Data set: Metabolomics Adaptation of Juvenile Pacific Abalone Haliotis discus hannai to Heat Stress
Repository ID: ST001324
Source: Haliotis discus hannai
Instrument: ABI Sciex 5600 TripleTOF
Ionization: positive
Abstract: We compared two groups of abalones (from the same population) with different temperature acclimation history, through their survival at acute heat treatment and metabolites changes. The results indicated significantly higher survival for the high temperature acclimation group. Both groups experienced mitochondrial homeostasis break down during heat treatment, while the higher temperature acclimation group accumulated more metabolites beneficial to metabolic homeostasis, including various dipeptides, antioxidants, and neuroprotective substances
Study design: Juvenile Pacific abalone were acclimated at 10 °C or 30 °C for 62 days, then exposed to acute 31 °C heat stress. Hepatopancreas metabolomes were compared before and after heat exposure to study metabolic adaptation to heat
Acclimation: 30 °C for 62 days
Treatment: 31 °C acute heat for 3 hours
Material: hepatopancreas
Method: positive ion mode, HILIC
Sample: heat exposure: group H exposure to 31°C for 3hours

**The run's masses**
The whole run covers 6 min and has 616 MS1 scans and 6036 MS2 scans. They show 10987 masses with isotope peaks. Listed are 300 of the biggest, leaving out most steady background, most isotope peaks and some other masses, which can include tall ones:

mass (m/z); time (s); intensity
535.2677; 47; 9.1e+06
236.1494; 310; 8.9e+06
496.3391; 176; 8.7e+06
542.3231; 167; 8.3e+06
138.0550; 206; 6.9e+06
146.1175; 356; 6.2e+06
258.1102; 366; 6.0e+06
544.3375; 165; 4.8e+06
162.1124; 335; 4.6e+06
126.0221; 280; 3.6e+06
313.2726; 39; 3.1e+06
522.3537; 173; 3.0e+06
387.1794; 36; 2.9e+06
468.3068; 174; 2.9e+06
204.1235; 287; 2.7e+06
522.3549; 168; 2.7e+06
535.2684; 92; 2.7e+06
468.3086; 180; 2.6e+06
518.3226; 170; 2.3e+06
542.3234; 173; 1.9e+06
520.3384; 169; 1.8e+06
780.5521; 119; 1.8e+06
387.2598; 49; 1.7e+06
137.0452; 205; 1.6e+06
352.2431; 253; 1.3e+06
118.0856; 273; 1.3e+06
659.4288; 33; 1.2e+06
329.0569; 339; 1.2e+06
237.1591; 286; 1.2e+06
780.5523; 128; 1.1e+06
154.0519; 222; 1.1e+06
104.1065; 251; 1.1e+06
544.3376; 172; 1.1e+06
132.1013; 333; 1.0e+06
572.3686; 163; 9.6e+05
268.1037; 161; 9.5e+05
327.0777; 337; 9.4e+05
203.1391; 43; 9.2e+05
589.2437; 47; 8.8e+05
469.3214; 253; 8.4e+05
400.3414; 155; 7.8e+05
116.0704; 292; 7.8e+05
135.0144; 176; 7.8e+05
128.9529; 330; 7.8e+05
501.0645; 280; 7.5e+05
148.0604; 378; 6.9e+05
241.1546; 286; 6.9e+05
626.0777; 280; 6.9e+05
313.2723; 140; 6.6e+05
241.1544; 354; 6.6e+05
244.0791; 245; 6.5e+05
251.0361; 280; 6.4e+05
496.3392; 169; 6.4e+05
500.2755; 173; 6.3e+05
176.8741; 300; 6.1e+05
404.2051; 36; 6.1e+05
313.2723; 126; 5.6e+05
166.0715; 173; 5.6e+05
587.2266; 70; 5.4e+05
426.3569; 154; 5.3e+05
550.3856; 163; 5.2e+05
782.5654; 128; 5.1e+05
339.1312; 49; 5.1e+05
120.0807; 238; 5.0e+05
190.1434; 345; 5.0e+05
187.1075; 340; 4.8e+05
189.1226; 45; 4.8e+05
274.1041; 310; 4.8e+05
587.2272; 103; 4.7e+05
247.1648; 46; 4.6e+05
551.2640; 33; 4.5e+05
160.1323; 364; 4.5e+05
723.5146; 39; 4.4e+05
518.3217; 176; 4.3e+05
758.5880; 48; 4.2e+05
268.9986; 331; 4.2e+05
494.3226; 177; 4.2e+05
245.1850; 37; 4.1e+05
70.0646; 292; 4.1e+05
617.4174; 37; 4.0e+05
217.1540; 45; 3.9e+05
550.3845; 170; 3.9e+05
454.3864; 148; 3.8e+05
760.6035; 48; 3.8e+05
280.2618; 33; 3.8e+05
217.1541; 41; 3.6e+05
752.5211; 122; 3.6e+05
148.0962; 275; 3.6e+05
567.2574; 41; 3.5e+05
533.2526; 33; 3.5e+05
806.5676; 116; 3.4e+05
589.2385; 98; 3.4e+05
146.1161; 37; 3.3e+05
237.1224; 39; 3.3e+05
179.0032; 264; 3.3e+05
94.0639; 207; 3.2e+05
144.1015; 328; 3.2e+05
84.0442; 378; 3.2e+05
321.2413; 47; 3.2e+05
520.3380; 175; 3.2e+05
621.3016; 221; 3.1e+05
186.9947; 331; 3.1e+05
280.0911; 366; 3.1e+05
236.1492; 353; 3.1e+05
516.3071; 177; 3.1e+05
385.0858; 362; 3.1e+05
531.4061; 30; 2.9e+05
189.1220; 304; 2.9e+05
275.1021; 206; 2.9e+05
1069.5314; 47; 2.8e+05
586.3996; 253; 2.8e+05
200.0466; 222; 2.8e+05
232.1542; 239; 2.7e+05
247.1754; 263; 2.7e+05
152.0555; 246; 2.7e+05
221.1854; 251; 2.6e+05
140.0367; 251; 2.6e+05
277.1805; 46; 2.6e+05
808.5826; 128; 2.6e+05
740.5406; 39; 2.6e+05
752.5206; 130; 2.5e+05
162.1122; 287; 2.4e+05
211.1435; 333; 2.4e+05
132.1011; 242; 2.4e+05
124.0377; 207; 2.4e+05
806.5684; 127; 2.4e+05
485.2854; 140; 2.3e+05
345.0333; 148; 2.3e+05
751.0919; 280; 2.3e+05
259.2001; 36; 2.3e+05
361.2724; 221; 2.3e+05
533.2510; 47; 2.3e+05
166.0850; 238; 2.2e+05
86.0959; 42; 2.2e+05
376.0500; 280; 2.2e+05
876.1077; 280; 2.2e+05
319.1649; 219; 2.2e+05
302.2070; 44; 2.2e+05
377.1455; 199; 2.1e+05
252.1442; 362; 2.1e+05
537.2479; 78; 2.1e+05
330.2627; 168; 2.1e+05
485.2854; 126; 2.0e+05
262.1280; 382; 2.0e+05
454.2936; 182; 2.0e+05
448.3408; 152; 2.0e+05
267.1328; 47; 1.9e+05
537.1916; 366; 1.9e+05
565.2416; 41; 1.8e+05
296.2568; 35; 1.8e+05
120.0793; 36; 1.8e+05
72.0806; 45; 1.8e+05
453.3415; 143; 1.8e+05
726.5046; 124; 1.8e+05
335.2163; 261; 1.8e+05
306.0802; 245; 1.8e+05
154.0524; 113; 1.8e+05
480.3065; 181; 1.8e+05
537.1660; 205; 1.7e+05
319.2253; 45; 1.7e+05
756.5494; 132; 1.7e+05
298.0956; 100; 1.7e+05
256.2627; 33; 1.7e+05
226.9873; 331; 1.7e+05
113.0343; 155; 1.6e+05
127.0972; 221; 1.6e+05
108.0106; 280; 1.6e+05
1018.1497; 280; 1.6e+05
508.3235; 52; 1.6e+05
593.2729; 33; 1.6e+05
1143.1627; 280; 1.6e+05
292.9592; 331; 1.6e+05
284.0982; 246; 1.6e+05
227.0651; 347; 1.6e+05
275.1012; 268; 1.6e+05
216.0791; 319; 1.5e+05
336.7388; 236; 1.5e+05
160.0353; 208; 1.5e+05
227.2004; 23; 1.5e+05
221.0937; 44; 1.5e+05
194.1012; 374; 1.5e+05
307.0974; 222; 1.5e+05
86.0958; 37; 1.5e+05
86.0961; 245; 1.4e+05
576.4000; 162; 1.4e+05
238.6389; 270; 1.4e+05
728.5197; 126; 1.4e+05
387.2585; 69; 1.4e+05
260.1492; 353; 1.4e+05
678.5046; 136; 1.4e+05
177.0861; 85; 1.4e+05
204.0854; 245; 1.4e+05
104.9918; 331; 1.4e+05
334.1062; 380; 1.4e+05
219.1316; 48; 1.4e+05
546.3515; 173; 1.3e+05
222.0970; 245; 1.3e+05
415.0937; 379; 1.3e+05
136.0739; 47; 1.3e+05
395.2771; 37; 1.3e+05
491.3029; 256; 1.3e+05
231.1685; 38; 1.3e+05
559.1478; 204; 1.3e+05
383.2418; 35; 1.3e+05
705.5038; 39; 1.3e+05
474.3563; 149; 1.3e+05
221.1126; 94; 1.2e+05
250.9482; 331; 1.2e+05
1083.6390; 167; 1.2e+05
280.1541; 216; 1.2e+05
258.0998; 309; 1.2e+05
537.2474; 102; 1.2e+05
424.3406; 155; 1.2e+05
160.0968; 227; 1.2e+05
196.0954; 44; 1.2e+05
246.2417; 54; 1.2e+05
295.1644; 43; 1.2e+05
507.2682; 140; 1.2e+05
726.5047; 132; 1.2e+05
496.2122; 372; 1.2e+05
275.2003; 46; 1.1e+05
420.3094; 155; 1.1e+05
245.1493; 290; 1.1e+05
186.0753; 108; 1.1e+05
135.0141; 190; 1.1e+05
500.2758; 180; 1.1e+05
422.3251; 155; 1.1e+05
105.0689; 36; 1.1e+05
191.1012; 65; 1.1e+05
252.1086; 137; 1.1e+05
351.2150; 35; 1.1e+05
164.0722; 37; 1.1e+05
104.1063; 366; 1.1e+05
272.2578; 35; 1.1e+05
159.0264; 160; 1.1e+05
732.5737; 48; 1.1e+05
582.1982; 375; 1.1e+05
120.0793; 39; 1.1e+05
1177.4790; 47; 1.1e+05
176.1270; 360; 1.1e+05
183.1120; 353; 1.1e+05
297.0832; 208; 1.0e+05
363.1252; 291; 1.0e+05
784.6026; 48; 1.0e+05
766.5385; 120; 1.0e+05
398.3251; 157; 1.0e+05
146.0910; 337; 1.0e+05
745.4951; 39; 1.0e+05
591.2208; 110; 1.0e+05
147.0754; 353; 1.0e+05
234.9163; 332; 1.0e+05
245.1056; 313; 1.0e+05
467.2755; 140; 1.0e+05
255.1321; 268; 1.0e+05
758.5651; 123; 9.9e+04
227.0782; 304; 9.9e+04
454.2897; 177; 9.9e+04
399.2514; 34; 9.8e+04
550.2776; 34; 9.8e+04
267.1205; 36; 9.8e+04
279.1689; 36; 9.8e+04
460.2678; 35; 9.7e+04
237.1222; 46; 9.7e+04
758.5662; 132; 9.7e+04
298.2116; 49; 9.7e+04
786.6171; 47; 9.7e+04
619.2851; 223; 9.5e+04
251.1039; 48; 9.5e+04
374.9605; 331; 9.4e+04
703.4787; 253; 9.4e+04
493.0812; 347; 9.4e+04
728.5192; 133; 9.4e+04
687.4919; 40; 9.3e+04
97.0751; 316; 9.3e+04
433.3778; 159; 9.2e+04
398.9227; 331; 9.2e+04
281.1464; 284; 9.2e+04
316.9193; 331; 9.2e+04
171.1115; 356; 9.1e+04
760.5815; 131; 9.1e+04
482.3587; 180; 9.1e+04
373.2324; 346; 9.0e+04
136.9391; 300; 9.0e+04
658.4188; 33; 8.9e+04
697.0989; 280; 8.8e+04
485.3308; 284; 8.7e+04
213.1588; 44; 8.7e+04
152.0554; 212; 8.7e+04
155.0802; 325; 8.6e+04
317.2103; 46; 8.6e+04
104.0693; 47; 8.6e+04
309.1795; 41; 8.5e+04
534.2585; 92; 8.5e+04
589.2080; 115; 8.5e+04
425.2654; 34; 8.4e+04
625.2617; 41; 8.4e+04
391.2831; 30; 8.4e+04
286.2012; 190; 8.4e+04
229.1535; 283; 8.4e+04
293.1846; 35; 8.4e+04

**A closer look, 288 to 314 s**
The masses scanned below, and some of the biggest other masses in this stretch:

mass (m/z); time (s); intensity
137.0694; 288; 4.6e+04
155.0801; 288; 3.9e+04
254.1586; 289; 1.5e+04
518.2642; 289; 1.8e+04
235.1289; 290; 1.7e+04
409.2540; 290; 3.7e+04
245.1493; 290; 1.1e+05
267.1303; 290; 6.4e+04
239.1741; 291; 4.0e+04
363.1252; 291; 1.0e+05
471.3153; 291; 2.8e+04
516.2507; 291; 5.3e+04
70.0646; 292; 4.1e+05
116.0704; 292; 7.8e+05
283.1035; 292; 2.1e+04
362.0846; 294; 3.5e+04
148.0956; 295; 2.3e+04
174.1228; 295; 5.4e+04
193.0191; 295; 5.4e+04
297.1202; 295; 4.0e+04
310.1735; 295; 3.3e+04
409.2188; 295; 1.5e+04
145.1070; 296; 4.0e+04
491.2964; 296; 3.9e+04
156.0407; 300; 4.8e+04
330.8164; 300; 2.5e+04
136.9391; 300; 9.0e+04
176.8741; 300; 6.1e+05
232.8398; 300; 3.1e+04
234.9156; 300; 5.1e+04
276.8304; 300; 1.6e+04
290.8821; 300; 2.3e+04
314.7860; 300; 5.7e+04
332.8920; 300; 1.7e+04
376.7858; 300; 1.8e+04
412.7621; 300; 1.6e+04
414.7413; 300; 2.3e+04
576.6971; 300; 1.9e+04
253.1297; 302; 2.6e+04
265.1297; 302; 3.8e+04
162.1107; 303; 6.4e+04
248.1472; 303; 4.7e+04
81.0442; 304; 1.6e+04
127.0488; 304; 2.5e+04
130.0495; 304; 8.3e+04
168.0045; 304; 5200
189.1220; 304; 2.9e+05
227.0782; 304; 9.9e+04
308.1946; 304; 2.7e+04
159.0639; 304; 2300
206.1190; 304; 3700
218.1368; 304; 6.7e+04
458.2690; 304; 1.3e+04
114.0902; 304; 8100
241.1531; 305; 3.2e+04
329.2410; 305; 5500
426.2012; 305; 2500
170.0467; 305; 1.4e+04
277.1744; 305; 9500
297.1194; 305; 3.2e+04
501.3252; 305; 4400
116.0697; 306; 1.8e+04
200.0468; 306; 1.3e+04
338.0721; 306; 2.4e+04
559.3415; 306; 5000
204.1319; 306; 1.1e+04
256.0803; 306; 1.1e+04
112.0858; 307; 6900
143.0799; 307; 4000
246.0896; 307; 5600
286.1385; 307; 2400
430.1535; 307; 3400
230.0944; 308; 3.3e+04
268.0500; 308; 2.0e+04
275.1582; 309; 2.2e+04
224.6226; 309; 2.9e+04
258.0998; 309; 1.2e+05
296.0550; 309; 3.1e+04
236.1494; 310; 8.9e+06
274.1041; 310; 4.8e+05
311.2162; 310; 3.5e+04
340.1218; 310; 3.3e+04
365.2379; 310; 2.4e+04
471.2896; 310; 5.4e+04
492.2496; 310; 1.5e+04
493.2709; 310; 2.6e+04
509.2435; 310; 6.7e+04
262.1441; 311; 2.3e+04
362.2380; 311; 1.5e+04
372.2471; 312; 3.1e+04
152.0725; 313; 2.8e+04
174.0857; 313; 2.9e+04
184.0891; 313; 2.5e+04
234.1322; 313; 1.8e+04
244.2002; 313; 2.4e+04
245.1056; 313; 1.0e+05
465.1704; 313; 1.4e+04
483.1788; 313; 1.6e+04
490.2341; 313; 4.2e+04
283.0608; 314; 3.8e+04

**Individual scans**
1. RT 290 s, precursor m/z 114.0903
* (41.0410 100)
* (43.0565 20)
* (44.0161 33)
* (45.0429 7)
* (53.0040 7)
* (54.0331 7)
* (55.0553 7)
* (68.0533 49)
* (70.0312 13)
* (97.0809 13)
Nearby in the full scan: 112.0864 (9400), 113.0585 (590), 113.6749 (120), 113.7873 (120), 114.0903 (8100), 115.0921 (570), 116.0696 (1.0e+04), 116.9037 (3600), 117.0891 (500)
Ion formula C6H12NO+; adduct and structure open. May be an in-source fragment. Some main peaks are unassigned, so the spectrum may be mixed.

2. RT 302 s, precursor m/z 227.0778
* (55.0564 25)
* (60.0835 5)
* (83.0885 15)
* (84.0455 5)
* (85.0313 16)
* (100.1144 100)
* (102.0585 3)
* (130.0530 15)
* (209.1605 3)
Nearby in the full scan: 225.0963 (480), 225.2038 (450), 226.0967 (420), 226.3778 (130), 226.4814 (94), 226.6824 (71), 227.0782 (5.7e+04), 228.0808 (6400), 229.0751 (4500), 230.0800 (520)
Ion formula C8H16KN2O3+; adduct and structure open. This ion alone may not settle the call. Confidence 0.98.

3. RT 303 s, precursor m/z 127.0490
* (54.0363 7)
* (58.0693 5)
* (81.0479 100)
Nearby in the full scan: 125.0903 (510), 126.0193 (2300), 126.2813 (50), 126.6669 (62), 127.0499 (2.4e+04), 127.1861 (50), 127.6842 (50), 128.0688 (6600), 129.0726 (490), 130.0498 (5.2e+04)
Ion formula C5H7N2O2+; adduct and structure open. Some main peaks are unassigned, so the spectrum may be mixed.

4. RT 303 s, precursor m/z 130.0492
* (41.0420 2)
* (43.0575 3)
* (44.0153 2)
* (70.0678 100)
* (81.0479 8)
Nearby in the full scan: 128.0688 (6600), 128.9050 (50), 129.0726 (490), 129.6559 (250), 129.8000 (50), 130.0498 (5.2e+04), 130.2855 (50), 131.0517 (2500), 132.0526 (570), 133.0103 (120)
Ion formula probably C5H8NO3+. Some main peaks are unassigned, so the spectrum may be mixed.

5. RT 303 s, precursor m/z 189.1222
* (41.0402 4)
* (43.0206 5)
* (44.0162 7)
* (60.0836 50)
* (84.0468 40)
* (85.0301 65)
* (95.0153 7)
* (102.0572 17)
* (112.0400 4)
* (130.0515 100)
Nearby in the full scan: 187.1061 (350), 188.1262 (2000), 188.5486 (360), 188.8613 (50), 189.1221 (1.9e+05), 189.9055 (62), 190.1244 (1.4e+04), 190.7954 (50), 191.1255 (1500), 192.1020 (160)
Mass differences fit C3H9N to 130.0515.

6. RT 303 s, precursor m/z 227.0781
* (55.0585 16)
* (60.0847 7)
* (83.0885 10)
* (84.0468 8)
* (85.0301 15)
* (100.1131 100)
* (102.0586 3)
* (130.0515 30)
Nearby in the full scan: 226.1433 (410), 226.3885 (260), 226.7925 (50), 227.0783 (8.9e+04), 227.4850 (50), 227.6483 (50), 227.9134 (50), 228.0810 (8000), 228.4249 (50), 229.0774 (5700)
Ion formula C8H16KN2O3+; adduct and structure open. This ion alone may not settle the call. Confidence 0.98.

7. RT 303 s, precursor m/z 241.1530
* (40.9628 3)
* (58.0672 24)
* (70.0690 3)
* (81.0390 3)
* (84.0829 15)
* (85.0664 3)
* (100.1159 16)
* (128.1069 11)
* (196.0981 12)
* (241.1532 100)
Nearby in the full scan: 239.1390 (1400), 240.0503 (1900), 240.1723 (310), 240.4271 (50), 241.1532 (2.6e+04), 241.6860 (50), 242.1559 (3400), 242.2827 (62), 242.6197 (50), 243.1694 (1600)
Mass differences fit C2H7N to 196.0981. By mass alone: 84.0829 C5H10N+, 58.0672 C3H8N+.

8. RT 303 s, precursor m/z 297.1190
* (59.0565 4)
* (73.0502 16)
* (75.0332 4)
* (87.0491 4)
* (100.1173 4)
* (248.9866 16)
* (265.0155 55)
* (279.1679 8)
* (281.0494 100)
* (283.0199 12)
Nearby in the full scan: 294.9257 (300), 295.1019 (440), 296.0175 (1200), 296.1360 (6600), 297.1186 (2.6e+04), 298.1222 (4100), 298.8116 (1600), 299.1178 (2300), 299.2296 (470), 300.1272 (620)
Ion formula C12H22KN2O4+; adduct and structure open. This ion alone may not settle the call. Some main peaks are unassigned, so the spectrum may be mixed.

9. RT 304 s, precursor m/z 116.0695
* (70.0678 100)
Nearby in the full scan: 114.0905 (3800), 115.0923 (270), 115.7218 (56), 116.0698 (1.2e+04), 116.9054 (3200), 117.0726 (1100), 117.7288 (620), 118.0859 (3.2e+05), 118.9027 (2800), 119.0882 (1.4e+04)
Ion formula C5H10NO2+; adduct and structure open. This scan alone may not settle the call.

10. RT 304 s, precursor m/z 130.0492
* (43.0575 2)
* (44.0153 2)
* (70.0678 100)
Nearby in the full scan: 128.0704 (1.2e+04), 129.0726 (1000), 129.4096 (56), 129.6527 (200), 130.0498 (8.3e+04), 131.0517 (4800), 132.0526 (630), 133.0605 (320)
Ion formula probably C5H8NO3+. Some main peaks are unassigned, so the spectrum may be mixed.

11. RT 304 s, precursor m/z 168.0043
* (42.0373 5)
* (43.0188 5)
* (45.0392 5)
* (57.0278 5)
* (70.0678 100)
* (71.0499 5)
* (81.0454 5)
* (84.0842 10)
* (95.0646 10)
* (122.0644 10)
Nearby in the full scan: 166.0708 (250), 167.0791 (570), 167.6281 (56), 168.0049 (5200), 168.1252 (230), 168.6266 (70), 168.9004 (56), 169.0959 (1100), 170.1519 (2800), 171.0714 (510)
Ion formula probably C5H7KNO3+. This ion alone may not settle the call. Some main peaks are unassigned, so the spectrum may be mixed.

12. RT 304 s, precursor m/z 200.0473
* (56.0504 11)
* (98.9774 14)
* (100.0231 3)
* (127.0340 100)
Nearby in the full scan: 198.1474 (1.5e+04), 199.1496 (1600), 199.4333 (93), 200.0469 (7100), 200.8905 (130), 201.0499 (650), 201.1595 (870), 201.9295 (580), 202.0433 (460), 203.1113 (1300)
Assigned ions: 127.0340 C5H7N2S+, 56.0504 C3H6N+. Likely formula C7H9N3O2S ([M+H]+, ion C7H10N3O2S+). Confidence 0.92.
Structure candidates for C7H9N3O2S [M+H]+, most likely first:
Nc1nc2c(s1)CNC(C(=O)O)C2 0.44
something else 0.56

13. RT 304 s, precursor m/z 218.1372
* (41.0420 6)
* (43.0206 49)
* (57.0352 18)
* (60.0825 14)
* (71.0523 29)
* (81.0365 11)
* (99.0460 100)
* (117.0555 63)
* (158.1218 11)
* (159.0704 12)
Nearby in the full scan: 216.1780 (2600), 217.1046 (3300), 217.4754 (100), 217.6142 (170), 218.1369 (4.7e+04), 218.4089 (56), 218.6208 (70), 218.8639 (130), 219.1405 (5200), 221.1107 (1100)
Fragment formulas: 117.0555 C5H9O3+, 99.0460 C5H7O2+, 57.0352 C3H5O+. Likely formula C10H20NO4 ([M]+, ion C10H20NO4+). Confidence 0.70.
Structure candidates for C10H19NO4 [M]+, most likely first:
[(3S)-3-acetyloxy-4-carboxybutyl]-trimethylazanium, CC(=O)OC(CC[N+](C)(C)C)CC(=O)[O-] 0.10
something else 0.90

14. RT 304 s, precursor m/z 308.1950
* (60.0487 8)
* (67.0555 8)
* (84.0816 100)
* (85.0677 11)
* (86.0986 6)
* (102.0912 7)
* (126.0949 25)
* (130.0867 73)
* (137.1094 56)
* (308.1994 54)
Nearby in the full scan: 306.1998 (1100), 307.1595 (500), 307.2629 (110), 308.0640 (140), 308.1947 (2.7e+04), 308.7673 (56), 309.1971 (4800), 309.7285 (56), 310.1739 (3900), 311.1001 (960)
Assigned product ions: 137.1094 C8H13N2+, 130.0867 C6H12NO2+, 102.0912 C5H12NO+, 86.0986 C5H12N+, 84.0816 C5H10N+, 67.0555 C5H7+. Ion formula C16H26N3O3+; adduct and structure open. Confidence 1.00. Likely class: Carboxylic acids and derivatives.
Structure candidates for C16H25N3O3 [M+H]+, most likely first:
CC(=O)NC(CCCCn1c(C)nc2c1CCCC2)C(=O)O (in silico) 0.09
CC(=O)NC(CCCCn1ccnc1C1CCCC1)C(=O)O (in silico) 0.04
something else 0.87

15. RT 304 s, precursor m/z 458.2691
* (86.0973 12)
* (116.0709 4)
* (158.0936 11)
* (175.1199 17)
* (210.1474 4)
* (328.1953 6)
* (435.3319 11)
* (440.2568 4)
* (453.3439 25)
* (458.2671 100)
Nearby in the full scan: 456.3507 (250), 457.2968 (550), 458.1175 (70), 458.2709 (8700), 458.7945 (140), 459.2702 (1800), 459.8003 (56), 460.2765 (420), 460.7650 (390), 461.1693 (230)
By mass alone: 116.0709 C5H10NO2+, 86.0973 C5H12N+.

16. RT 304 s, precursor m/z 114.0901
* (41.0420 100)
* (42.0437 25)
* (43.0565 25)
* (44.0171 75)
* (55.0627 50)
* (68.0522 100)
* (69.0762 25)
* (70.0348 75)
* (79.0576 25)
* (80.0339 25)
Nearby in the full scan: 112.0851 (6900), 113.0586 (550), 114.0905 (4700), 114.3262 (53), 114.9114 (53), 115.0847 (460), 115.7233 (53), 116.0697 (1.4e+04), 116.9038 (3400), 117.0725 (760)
Not annotated.

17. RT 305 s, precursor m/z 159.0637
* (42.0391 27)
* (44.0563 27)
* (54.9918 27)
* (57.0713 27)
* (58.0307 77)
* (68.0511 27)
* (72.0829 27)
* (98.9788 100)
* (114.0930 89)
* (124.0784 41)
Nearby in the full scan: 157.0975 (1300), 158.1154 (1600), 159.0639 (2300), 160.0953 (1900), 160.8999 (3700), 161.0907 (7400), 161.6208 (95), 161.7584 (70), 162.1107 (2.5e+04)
By mass alone: 68.0511 C4H6N+, 57.0713 C4H9+.

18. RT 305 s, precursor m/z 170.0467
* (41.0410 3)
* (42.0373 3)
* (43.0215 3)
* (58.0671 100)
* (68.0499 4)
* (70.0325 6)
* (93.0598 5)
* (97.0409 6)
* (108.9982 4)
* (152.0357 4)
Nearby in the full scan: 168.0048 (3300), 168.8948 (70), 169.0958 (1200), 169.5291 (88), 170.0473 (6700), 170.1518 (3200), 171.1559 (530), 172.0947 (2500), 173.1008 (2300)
Not annotated.

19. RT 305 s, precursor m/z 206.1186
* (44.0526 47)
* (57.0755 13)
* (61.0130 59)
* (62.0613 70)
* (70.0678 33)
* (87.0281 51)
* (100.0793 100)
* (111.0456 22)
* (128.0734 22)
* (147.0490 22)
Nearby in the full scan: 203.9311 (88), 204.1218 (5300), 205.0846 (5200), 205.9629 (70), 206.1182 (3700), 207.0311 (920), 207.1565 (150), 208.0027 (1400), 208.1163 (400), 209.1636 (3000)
Ion formula probably C12H16NO2+. This spectrum alone may not be enough to confirm it. Some main peaks are unassigned, so the spectrum may be mixed.

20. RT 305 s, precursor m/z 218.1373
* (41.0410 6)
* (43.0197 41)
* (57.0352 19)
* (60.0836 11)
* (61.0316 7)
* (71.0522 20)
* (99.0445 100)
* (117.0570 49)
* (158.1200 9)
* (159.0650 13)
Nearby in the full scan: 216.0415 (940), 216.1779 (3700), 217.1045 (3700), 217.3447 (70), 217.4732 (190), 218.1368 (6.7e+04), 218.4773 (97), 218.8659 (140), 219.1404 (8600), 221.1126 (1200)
Ion formula C10H20NO4+; adduct and structure open. Confidence 1.00.

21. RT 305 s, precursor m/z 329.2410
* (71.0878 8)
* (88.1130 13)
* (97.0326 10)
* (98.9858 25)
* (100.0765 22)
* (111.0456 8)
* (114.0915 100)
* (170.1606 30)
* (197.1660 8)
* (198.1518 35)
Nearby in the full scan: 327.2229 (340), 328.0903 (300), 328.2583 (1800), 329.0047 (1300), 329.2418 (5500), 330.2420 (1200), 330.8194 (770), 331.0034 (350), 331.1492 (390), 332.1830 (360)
Formula candidates: C17H33N2O4+ 0.13. By mass alone: 88.1130 C5H14N+.

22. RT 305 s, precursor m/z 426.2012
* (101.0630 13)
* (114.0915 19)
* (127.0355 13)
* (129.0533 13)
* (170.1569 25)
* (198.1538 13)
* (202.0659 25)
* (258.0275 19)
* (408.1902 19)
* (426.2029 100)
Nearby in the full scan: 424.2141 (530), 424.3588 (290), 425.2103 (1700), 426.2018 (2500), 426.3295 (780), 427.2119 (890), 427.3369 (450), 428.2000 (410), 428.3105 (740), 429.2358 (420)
Formula candidates: C24H26F2N3O2+ 0.27. By mass alone: 170.1569 C10H20NO+.

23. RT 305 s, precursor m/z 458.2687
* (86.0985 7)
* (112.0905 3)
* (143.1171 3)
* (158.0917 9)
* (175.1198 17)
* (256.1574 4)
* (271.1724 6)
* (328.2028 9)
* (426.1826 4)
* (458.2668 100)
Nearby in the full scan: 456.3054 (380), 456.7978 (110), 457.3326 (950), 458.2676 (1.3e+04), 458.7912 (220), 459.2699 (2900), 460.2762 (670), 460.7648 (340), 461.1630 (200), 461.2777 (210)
By mass alone: 86.0985 C5H12N+.

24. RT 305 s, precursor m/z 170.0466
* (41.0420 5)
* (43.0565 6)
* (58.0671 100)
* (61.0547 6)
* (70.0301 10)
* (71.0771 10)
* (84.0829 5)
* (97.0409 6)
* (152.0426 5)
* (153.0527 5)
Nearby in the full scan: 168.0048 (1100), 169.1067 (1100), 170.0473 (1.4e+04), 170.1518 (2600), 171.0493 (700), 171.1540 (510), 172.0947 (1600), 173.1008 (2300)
By mass alone: 97.0409 C4H5N2O+, 70.0301 C3H4NO+.

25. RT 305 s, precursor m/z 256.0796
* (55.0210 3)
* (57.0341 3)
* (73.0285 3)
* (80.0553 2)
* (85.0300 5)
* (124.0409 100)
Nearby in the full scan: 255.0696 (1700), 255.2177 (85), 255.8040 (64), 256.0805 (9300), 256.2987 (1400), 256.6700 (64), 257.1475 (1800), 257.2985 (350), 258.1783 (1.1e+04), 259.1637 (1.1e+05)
Assigned ions: 124.0409 C6H6NO2+, 85.0300 C4H5O2+. Likely ribosylnicotinic acid, O=C([O-])c1ccc[n+](C2OC(CO)C(O)C2O)c1 (C11H14NO6, [M]+). Confidence 0.82. Likely class: Organooxygen compounds.
Structure candidates for C11H13NO6 [M]+, most likely first:
ribosylnicotinic acid, O=C([O-])c1ccc[n+](C2OC(CO)C(O)C2O)c1 0.82
something else 0.18

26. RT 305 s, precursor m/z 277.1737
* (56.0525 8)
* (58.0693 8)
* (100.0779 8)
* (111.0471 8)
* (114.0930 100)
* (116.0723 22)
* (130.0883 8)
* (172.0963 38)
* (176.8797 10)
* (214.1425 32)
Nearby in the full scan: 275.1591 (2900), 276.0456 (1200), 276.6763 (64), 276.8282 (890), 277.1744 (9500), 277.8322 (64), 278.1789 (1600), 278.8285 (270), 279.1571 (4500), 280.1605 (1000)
Ion formula probably C12H25N2O5+. This ion alone may not settle the call. Confidence 0.59.

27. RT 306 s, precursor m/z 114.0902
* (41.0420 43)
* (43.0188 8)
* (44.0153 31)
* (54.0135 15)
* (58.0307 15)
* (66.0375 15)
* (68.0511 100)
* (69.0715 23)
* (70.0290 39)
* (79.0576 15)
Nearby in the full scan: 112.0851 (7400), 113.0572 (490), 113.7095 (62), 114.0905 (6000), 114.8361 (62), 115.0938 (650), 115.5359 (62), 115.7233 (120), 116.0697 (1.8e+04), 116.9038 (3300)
Ion formula probably C6H12NO+. May be an in-source fragment. Confidence 0.68.

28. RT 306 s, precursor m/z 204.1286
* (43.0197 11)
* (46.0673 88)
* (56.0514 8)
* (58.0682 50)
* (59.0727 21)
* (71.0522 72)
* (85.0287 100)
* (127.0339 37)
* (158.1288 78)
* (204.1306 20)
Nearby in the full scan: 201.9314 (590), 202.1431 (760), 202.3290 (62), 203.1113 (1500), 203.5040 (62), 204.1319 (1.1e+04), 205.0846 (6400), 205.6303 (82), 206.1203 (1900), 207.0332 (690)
By mass alone: 56.0514 C3H6N+.

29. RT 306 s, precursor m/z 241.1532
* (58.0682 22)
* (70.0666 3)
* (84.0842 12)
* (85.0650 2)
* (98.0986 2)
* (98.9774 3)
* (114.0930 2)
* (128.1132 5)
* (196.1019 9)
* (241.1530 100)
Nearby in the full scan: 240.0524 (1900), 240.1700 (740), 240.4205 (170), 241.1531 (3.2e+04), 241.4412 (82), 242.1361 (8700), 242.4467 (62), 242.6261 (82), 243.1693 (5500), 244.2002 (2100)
By mass alone: 98.0986 C6H12N+, 70.0666 C4H8N+.

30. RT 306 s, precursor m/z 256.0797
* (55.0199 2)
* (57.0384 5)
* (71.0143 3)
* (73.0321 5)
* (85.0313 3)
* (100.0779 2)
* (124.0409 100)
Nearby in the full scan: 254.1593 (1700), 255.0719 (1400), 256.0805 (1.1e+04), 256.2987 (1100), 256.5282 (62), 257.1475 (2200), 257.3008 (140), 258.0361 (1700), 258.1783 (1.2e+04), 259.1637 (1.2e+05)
Formula candidates: C11H14NO6+ 0.53. The first would be C11H13NO6 as [M+H]+. Mass differences fit C5H8O4 to 124.0409.

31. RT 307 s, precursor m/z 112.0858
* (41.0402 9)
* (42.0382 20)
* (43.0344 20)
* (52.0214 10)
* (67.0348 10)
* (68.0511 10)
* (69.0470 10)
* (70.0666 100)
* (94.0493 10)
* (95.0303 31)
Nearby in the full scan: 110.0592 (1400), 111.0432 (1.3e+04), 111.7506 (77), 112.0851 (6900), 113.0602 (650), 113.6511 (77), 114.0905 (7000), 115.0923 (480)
Unassigned.

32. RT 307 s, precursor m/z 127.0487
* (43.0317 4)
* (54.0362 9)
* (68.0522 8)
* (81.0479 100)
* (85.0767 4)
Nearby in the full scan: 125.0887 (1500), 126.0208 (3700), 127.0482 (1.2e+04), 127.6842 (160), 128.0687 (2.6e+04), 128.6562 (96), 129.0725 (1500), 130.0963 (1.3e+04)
Ion formula C5H7N2O2+; adduct and structure open. Some main peaks are unassigned, so the spectrum may be mixed.

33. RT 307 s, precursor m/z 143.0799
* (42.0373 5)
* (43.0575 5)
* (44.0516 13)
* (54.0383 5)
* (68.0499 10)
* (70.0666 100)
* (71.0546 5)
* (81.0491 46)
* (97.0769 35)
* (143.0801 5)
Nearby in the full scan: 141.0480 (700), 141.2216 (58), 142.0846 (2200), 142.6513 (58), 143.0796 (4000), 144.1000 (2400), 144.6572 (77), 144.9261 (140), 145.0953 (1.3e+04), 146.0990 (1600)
Ion formula probably C6H11N2O2+. Confidence 0.60. Likely class: Carboxylic acids and derivatives.

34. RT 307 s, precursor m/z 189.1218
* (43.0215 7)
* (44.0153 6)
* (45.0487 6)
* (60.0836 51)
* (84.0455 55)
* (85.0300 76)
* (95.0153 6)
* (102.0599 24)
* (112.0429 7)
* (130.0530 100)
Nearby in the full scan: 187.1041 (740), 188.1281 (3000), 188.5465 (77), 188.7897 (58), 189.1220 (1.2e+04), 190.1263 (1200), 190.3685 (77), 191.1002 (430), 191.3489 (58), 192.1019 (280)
No annotation.

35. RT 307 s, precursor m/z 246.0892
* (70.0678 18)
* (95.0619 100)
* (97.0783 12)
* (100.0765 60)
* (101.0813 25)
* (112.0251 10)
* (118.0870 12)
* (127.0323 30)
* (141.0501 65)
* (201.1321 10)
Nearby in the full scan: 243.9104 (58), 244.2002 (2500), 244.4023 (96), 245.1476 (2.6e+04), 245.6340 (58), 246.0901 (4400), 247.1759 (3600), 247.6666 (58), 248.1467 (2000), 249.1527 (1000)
Formula candidates: C9H16N3O3S+ 0.27. By mass alone: 118.0870 C5H12NO2+, 97.0783 C5H9N2+, 95.0619 C5H7N2+.

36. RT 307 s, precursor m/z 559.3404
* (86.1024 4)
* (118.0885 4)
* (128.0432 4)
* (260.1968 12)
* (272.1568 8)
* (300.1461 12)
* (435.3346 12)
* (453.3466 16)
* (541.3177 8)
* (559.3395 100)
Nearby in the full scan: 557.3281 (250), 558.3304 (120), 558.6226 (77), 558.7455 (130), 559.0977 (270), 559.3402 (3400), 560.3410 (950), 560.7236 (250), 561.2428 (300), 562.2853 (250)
By mass alone: 118.0885 C5H12NO2+.

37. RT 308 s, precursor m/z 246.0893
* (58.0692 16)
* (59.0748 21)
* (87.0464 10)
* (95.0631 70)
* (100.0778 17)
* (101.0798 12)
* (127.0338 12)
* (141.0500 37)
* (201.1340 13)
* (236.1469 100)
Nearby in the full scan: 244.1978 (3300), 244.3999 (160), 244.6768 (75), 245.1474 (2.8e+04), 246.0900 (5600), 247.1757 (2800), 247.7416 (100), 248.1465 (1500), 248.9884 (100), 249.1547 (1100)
By mass alone: 100.0778 C5H10NO+.

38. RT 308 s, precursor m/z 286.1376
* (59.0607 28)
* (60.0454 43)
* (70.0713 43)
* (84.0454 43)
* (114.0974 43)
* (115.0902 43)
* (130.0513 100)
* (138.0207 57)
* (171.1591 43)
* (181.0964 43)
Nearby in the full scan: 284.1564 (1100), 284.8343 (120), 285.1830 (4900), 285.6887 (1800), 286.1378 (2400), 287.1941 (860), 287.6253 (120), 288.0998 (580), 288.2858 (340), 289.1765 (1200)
By mass alone: 84.0454 C4H6NO+, 60.0454 C2H6NO+, 59.0607 C2H7N2+.

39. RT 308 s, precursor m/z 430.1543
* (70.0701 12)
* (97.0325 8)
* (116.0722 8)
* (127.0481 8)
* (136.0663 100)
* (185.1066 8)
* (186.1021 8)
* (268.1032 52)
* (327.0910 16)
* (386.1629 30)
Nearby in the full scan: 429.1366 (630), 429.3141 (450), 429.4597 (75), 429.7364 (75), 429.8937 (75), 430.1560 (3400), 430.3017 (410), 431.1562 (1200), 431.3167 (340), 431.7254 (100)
Mass differences fit C6H10O5 to 268.1032. By mass alone: 116.0722 C5H10NO2+.

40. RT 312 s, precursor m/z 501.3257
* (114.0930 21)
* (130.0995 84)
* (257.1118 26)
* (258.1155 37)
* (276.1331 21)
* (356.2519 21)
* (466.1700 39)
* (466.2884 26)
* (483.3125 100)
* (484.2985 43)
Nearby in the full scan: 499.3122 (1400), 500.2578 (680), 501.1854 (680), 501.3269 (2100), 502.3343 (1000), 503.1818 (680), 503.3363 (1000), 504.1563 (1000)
Unassigned.

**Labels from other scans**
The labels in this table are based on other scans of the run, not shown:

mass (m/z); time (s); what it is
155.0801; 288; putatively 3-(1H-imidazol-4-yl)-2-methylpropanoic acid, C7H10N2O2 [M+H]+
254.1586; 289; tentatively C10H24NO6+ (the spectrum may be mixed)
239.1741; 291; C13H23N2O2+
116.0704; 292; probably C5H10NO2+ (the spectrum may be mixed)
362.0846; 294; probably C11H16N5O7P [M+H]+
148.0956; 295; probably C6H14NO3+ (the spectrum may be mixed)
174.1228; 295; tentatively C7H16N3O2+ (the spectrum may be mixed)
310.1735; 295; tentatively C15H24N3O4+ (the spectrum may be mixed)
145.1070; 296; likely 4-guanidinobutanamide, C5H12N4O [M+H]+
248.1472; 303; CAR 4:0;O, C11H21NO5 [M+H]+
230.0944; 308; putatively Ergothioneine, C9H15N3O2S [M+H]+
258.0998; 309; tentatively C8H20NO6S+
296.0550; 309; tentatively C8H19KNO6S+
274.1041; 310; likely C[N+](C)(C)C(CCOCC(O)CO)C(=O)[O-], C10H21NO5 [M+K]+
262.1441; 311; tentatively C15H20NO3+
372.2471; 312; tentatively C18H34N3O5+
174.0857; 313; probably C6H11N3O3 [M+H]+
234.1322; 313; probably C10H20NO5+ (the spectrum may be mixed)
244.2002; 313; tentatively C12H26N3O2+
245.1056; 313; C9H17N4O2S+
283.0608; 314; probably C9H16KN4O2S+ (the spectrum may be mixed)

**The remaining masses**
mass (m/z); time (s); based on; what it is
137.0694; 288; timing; probably [M+H-H2O]+ of the molecule that gives 155.0801 (putatively 3-(1H-imidazol-4-yl)-2-methylpropanoic acid)
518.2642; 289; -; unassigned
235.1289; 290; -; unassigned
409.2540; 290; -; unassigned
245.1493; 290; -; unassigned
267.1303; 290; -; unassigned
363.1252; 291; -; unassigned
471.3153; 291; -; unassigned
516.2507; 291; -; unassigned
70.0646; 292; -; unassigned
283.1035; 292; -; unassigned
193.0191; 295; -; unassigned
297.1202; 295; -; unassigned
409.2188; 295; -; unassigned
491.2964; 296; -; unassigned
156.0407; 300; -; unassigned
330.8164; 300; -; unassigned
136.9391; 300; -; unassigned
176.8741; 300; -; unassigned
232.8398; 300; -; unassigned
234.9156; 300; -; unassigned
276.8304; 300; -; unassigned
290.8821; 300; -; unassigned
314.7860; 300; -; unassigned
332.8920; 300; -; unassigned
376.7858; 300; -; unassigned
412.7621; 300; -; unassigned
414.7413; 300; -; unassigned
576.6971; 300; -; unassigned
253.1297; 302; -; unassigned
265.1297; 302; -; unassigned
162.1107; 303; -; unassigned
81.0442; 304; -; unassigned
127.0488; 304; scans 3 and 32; probably C5H7N2O2+ (the spectrum may be mixed)
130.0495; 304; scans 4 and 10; tentatively C5H8NO3+ (the spectrum may be mixed)
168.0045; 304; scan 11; tentatively C5H7KNO3+ (the spectrum may be mixed)
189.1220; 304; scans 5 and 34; unassigned
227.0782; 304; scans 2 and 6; probably C8H16KN2O3+
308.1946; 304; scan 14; C16H26N3O3+
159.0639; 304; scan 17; unassigned
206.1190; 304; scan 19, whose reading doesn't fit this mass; unassigned
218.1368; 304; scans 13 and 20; probably C10H20NO4 [M]+
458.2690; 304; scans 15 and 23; unassigned
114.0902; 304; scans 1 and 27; probably C6H12NO+ (the spectrum may be mixed)
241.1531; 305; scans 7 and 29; unassigned
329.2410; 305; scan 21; unassigned
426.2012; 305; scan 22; unassigned
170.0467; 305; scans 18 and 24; unassigned
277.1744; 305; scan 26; tentatively C12H25N2O5+
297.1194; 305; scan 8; probably C12H22KN2O4+ (the spectrum may be mixed)
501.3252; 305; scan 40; unassigned
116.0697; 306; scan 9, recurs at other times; probably C5H10NO2+ (perhaps background, or a peak's tail)
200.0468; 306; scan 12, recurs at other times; probably C7H9N3O2S [M+H]+ (perhaps background, or a peak's tail)
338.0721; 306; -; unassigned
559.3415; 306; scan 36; unassigned
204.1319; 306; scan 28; unassigned
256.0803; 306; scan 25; likely ribosylnicotinic acid, C11H14NO6 [M]+
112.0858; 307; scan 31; unassigned
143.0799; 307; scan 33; tentatively C6H11N2O2+
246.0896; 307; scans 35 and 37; unassigned
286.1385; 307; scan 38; unassigned
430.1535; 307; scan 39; unassigned
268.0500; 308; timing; probably [M+K]+ of the molecule that gives 230.0944 (putatively Ergothioneine)
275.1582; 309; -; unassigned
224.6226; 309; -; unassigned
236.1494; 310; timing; probably [M+H]+ of the molecule that gives 274.1041 (likely C[N+](C)(C)C(CCOCC(O)CO)C(=O)[O-])
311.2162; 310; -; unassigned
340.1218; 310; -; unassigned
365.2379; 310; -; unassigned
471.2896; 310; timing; probably [2M+H]+ of the molecule that gives 274.1041 (likely C[N+](C)(C)C(CCOCC(O)CO)C(=O)[O-])
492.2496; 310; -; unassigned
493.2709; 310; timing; probably [2M+Na]+ of the molecule that gives 274.1041 (likely C[N+](C)(C)C(CCOCC(O)CO)C(=O)[O-])
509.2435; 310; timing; probably [2M+K]+ of the molecule that gives 274.1041 (likely C[N+](C)(C)C(CCOCC(O)CO)C(=O)[O-])
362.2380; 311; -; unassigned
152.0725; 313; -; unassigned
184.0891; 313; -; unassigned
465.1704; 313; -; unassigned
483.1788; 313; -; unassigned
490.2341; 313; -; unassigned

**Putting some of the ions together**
- At 288 s, 2 masses probably come from one molecule, putatively 3-(1H-imidazol-4-yl)-2-methylpropanoic acid (C7H10N2O2): 155.0801 [M+H]+ and 137.0694 [M+H-H2O]+.
- At 308 s, 2 masses probably come from one molecule, putatively Ergothioneine (C9H15N3O2S): 230.0944 [M+H]+ and 268.0500 [M+K]+.
- At 310 s, 5 masses probably come from one molecule, likely C[N+](C)(C)C(CCOCC(O)CO)C(=O)[O-] (C10H21NO5): 274.1041 [M+K]+, 236.1494 [M+H]+, 471.2896 [2M+H]+, 493.2709 [2M+Na]+ and 509.2435 [2M+K]+.